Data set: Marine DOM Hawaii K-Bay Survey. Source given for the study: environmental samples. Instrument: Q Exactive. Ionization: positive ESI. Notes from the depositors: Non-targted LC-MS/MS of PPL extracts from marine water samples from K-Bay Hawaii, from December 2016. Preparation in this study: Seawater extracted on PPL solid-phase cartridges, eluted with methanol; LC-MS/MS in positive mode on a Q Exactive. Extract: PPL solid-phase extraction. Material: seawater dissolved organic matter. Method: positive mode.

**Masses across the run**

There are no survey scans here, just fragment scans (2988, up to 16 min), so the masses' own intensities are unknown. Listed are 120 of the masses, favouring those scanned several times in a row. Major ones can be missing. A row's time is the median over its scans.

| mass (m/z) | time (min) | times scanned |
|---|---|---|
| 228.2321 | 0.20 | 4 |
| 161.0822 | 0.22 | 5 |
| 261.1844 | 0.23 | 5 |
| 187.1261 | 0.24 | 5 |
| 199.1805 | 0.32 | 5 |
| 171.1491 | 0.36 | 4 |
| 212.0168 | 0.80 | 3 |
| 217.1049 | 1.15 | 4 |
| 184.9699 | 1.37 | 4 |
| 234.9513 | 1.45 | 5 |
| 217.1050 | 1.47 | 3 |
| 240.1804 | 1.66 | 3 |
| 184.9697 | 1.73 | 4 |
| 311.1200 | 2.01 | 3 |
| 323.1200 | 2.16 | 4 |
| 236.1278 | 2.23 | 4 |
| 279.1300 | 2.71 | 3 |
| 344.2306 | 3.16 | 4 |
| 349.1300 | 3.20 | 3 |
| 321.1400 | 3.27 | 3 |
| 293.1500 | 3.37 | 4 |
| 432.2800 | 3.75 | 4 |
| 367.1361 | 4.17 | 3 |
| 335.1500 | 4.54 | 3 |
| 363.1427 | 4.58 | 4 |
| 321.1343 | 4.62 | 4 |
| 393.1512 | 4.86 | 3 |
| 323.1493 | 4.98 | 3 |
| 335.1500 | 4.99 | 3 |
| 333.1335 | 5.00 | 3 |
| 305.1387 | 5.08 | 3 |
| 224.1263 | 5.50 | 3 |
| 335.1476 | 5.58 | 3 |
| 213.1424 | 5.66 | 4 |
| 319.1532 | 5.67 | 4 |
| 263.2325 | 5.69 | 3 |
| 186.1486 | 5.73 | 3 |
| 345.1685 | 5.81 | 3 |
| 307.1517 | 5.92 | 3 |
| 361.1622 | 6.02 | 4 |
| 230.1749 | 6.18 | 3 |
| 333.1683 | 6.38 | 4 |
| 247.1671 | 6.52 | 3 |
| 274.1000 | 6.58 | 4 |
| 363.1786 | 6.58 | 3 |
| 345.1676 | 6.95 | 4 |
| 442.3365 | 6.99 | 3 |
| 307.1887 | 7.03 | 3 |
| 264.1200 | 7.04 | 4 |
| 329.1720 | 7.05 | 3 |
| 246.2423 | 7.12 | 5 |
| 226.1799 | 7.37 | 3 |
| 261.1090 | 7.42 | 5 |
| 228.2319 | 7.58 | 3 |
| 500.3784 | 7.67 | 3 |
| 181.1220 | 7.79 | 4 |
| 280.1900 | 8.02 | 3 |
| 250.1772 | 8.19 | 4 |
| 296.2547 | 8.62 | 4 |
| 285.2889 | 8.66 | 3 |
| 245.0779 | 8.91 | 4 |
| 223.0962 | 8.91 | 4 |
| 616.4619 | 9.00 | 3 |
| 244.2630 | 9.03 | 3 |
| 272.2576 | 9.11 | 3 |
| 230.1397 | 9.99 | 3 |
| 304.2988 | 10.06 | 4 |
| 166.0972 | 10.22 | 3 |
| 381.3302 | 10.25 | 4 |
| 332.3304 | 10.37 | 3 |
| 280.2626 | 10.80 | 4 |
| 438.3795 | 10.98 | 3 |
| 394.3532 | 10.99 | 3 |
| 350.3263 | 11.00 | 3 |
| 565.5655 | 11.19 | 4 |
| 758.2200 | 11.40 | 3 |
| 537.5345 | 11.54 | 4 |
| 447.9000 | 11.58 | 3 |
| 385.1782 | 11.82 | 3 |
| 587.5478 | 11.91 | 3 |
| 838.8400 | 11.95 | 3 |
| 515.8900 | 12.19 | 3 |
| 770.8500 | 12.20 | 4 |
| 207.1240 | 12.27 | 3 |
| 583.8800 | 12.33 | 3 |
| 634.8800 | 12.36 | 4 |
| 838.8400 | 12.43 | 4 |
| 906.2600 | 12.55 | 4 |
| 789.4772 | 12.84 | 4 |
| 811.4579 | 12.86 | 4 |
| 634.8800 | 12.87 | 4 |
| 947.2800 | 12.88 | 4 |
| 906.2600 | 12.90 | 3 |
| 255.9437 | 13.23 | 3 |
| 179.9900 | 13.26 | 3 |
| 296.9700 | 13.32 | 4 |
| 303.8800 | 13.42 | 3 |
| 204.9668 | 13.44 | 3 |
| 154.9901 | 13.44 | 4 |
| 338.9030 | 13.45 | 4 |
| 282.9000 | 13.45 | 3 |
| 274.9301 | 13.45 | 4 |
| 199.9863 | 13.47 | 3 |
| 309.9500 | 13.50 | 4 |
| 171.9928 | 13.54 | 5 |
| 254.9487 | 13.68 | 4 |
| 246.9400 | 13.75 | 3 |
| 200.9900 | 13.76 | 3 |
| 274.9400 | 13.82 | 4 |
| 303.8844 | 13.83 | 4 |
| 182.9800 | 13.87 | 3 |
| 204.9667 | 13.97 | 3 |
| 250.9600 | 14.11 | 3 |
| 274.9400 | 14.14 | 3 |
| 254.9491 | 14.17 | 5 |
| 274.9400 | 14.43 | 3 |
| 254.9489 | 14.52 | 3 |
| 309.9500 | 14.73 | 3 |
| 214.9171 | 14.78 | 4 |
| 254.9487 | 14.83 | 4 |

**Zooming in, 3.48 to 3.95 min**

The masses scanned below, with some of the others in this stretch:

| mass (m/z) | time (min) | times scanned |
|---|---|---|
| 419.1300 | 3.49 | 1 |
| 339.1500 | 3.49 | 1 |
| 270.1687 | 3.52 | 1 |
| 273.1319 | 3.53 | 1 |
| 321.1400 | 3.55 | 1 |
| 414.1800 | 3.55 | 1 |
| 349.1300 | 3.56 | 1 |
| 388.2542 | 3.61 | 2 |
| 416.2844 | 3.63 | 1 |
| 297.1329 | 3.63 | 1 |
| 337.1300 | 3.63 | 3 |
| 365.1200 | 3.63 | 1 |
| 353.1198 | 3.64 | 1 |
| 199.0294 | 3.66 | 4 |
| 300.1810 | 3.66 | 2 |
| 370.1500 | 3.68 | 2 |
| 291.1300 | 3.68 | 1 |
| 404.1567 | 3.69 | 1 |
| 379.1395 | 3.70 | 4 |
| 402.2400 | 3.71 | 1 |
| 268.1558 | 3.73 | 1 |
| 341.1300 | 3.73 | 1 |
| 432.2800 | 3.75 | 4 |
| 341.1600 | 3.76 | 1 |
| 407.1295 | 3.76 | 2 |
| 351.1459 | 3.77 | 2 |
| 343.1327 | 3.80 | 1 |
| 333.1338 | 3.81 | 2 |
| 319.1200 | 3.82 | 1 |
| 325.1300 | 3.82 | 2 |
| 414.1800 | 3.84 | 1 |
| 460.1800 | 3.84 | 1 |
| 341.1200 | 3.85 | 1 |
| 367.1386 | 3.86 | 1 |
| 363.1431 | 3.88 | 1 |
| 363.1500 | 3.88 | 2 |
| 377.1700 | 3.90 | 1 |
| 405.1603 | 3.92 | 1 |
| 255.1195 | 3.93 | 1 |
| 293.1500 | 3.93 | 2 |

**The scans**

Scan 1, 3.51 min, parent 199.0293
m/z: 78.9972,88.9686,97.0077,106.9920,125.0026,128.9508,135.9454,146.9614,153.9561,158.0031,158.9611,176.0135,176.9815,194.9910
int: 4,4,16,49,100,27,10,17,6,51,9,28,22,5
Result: Likely inorganic or metal-containing ion. This scan alone may not settle the call.

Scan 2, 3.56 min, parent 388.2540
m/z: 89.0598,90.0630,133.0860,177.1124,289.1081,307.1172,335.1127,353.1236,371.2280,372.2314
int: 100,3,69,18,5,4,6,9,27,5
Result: [M+NH4]+ of C16H34O9; best candidate, uncertain: Octaethylene glycol, OCCOCCOCCOCCOCCOCCOCCOCCO. Class: Organooxygen compounds.
Possible structures for C16H34O9 [M+NH4]+ (probability): Octaethylene glycol, OCCOCCOCCOCCOCCOCCOCCOCCO, p=0.59 | something else, p=0.41
Peak assignments: 371.2280 = C16H35O9+ | 177.1124 = C8H17O4+ | 133.0860 = C6H13O3+ | 89.0598 = C4H9O2+

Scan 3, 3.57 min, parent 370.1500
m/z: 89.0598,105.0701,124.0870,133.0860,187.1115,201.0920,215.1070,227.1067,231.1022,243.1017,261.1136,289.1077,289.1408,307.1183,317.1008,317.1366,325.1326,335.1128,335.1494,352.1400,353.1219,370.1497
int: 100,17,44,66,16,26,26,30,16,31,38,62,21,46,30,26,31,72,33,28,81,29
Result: The ion is C17H24NO8+.
Peak assignments: 370.1497 = C17H24NO8+ (precursor) | 353.1219 = C17H21O8+ | 352.1400 = C17H22NO7+ | 335.1128 = C17H19O7+ | 317.1008 = C17H17O6+ | 307.1183 = C16H19O6+ | 289.1077 = C16H17O5+ | 243.1017 = C15H15O3+ | 231.1022 = C14H15O3+ | 227.1067 = C15H15O2+ | 215.1070 = C14H15O2+ | 201.0920 = C13H13O2+ | 187.1115 = C13H15O+ | 133.0860 = C6H13O3+ | 105.0701 = C8H9+ | 89.0598 = C4H9O2+

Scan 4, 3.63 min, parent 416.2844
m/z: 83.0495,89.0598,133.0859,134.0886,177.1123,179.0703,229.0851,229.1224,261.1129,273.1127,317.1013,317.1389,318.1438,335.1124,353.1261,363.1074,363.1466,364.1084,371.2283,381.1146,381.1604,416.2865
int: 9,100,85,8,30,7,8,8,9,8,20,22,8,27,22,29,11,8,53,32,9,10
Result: Likely formula C18H38O9 ([M+NH4]+, ion C18H42NO9+). Class: Organooxygen compounds.
Peak assignments: 416.2865 = C18H42NO9+ (precursor) | 371.2283 = C16H35O9+ | 179.0703 = C10H11O3+ | 177.1123 = C8H17O4+ | 133.0859 = C6H13O3+ | 89.0598 = C4H9O2+ | 83.0495 = C5H7O+

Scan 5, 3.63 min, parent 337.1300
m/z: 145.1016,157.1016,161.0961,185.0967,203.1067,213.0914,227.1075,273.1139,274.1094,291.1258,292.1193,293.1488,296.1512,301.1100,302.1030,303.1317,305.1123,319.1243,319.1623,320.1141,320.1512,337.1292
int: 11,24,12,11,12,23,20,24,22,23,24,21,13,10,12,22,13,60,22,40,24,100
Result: Likely metal adduct ion.

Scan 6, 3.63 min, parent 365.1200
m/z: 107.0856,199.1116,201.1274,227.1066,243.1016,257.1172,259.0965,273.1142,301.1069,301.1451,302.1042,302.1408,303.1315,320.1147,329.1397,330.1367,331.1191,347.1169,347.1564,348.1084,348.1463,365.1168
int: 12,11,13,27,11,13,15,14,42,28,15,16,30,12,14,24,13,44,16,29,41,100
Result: Small ions: 107.0856 C8H11+.

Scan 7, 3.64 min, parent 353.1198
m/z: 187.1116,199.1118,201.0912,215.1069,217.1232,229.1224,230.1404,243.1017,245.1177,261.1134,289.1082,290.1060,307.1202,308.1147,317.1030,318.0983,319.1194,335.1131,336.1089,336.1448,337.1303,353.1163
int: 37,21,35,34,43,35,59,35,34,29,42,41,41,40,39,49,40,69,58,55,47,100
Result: Unassigned.

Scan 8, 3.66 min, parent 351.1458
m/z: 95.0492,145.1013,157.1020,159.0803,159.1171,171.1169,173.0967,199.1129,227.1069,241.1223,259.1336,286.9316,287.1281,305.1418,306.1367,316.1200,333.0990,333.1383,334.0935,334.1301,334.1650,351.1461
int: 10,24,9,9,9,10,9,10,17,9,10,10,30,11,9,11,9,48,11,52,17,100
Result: Precursor loses CH2O2 to 305.1418. Small ions: 171.1169 C13H15+, 159.1171 C12H15+, 145.1013 C11H13+, 95.0492 C6H7O+.

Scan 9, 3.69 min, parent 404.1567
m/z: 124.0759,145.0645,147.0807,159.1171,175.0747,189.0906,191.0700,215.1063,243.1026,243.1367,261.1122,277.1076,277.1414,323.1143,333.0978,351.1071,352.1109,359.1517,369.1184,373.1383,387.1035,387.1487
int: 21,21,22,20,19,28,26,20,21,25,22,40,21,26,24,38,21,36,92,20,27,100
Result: Small ions: 159.1171 C12H15+, 124.0759 C7H10NO+.

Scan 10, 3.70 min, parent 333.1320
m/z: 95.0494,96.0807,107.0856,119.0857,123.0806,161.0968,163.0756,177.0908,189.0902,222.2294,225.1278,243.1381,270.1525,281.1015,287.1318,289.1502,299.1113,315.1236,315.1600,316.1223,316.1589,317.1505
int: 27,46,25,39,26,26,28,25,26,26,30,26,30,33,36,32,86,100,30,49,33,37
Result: Small ions: 123.0806 C8H11O+, 119.0857 C9H11+, 107.0856 C8H11+, 96.0807 C6H10N+, 95.0494 C6H7O+.

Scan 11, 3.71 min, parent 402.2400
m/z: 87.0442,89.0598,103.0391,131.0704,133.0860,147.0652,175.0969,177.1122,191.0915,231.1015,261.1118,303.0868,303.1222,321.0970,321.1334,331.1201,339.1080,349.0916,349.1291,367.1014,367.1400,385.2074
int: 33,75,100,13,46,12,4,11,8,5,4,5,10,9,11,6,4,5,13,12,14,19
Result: Small ions: 133.0860 C6H13O3+, 131.0704 C6H11O3+, 103.0391 C4H7O3+, 89.0598 C4H9O2+, 87.0442 C4H7O2+. Possible markers: 133.0860 (polyethylene glycol unit), 89.0598 (polyethylene glycol unit). Tentative formulas, best first: C20H37NO5P+, score 0.10.

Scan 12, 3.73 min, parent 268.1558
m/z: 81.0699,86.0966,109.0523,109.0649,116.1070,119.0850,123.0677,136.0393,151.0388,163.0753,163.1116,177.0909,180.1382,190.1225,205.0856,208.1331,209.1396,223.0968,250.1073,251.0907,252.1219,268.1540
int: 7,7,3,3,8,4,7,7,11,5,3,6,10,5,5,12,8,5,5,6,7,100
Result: Small ions: 119.0850 C9H11+, 116.1070 C6H14NO+, 109.0649 C7H9O+, 86.0966 C5H12N+, 81.0699 C6H9+. Possible markers: 86.0966 (leucine or isoleucine immonium).

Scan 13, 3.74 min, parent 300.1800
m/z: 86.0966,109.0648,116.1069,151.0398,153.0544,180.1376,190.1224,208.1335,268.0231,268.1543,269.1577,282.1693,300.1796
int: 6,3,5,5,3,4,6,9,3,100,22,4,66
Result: The ion is C15H26NO5+. This scan alone may not settle the call.
Peak assignments: 300.1796 = C15H26NO5+ (precursor) | 268.1543 = C14H22NO4+ | 208.1335 = C12H18NO2+ | 190.1224 = C12H16NO+ | 151.0398 = C8H7O3+ | 116.1069 = C6H14NO+ | 86.0966 = C5H12N+

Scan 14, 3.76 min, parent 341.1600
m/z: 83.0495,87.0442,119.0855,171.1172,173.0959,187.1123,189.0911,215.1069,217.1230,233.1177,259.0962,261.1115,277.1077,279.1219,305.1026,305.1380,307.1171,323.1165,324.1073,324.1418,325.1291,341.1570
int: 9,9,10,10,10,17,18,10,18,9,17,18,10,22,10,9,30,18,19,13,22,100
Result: Probably not a sample metabolite as such: calcium adduct ion, CaC11H29N2O7+.

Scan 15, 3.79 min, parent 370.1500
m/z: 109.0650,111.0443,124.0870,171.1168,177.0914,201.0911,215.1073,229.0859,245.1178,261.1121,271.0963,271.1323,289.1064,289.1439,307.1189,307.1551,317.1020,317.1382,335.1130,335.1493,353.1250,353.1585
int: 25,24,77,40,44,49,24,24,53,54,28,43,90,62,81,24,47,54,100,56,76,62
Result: Likely formula C17H20O8 ([M+NH4]+, ion C17H24NO8+).
Peak assignments: 335.1130 = C17H19O7+ | 317.1020 = C17H17O6+ | 307.1189 = C16H19O6+ | 289.1064 = C16H17O5+ | 271.0963 = C16H15O4+ | 261.1121 = C15H17O4+ | 245.1178 = C15H17O3+ | 229.0859 = C14H13O3+ | 215.1073 = C14H15O2+ | 201.0911 = C13H13O2+ | 177.0914 = C11H13O2+ | 171.1168 = C13H15+ | 111.0443 = C6H7O2+ | 109.0650 = C7H9O+

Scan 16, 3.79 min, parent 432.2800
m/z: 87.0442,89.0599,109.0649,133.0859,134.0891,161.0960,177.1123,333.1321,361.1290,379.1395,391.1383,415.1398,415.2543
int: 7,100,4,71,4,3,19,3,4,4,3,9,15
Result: [M+NH4]+ of C18H38O10, probably Nonaethylene glycol, OCCOCCOCCOCCOCCOCCOCCOCCOCCO. Class: Organooxygen compounds.
Possible structures for C18H38O10 [M+NH4]+ (probability): Nonaethylene glycol, OCCOCCOCCOCCOCCOCCOCCOCCOCCO, p=0.85 | something else, p=0.15
Peak assignments: 415.2543 = C18H39O10+ | 177.1123 = C8H17O4+ | 133.0859 = C6H13O3+ | 89.0599 = C4H9O2+ | 87.0442 = C4H7O2+

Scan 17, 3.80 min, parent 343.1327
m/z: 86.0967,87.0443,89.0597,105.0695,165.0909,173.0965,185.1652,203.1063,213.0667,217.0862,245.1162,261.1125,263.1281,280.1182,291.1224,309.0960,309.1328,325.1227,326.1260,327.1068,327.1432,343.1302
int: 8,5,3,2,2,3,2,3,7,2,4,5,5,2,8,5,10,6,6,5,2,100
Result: Precursor loses H2O to 325.1227. Small ions: 105.0695 C8H9+, 89.0597 C4H9O2+, 87.0443 C4H7O2+, 86.0967 C5H12N+. Possible markers: 89.0597 (polyethylene glycol unit), 86.0967 (leucine or isoleucine immonium).

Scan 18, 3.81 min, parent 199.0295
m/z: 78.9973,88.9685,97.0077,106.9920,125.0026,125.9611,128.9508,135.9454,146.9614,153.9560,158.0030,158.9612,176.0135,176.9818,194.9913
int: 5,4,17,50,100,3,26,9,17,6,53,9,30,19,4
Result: Likely inorganic or metal-containing ion. This scan alone may not settle the call.

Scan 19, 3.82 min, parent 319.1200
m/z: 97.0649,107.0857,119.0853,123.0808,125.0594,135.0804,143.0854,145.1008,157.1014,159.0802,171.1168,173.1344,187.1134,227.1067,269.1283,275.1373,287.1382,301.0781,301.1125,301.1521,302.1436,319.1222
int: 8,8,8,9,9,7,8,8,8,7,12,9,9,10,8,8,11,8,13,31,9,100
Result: Small ions: 171.1168 C13H15+, 157.1014 C12H13+, 145.1008 C11H13+, 143.0854 C11H11+, 135.0804 C9H11O+, 123.0808 C8H11O+, 119.0853 C9H11+, 107.0857 C8H11+, 97.0649 C6H9O+.

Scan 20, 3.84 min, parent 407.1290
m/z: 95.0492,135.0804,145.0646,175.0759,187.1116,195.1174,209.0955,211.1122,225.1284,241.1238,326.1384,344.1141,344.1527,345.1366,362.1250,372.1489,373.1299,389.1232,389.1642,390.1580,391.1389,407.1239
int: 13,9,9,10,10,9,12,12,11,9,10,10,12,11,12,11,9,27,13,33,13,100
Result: Small ions: 135.0804 C9H11O+, 95.0492 C6H7O+.

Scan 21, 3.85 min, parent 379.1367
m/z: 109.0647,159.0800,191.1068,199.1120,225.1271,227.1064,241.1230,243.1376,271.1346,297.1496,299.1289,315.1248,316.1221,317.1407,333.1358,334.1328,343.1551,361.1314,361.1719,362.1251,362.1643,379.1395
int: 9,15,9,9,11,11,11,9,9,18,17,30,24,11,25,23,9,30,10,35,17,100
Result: Best ion formula, uncertain: C19H23O8+. This scan alone may not settle the call.

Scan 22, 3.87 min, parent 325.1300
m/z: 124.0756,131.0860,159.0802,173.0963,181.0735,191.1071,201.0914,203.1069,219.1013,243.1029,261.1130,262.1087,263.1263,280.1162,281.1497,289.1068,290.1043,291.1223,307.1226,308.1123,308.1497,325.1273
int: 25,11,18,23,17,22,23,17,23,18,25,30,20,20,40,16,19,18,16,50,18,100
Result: Probably not a sample metabolite as such: calcium adduct ion, CaC13H23N3O4+.

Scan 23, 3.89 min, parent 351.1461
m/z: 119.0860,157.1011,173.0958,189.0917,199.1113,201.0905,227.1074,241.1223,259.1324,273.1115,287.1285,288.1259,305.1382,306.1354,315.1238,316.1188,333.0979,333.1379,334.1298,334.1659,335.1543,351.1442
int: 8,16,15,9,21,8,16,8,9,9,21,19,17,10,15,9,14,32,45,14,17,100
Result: Small ions: 157.1011 C12H13+, 119.0860 C9H11+.

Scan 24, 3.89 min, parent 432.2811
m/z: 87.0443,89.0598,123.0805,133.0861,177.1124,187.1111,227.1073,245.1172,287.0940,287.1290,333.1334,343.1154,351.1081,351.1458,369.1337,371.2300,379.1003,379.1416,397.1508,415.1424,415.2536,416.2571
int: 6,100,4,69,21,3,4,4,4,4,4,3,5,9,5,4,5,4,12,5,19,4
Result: [M+NH4]+ of C18H38O10, probably Nonaethylene glycol, OCCOCCOCCOCCOCCOCCOCCOCCOCCO. Class: Organooxygen compounds.
Possible structures for C18H38O10 [M+NH4]+ (probability): Nonaethylene glycol, OCCOCCOCCOCCOCCOCCOCCOCCOCCO, p=0.83 | something else, p=0.17
Peak assignments: 415.2536 = C18H39O10+ | 177.1124 = C8H17O4+ | 133.0861 = C6H13O3+ | 123.0805 = C8H11O+ | 89.0598 = C4H9O2+ | 87.0443 = C4H7O2+

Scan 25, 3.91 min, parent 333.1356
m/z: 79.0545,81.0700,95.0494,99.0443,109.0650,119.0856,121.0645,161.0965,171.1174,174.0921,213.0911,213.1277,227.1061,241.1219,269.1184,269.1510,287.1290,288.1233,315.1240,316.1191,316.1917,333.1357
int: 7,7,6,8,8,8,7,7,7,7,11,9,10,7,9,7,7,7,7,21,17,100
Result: Small ions: 171.1174 C13H15+, 119.0856 C9H11+, 109.0650 C7H9O+, 99.0443 C5H7O2+, 95.0494 C6H7O+, 81.0700 C6H9+, 79.0545 C6H7+.

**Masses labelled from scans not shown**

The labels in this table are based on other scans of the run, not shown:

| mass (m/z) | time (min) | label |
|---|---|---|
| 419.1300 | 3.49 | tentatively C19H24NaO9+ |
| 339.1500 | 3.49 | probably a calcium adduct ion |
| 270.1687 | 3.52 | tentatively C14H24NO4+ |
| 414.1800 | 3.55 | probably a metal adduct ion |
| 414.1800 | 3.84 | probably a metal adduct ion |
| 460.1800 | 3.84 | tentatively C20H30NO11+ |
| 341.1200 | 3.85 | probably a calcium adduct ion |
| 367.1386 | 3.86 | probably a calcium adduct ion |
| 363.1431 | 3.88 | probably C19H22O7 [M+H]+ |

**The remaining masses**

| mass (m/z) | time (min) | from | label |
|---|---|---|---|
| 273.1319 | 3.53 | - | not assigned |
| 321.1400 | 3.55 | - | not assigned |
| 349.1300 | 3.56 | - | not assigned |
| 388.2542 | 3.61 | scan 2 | tentatively Octaethylene glycol, C16H34O9 [M+NH4]+, usually a lab contaminant |
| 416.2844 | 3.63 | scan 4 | probably C18H38O9 [M+NH4]+ |
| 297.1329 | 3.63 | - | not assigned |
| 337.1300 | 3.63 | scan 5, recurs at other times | probably a metal adduct ion (perhaps background, or a peak's tail) |
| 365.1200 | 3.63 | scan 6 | not assigned |
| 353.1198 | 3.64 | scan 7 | not assigned |
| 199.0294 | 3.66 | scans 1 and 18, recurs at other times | probably an inorganic or metal-containing ion (perhaps background, or a peak's tail) |
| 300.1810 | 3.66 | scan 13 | probably C15H26NO5+ |
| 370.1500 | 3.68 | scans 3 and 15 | probably C17H20O8 [M+NH4]+ |
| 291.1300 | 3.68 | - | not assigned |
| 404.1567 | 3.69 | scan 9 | not assigned |
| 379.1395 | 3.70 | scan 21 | tentatively C19H23O8+ |
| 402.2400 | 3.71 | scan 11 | not assigned |
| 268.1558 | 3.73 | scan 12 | not assigned |
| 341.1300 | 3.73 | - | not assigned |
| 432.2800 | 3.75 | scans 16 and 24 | likely Nonaethylene glycol, C18H38O10 [M+NH4]+, usually a lab contaminant |
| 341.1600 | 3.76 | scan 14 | probably a calcium adduct ion |
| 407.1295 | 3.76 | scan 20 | not assigned |
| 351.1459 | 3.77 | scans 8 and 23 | not assigned |
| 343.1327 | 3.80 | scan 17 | not assigned |
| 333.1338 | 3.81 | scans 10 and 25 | not assigned |
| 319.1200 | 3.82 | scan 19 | not assigned |
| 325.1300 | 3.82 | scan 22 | probably a calcium adduct ion |
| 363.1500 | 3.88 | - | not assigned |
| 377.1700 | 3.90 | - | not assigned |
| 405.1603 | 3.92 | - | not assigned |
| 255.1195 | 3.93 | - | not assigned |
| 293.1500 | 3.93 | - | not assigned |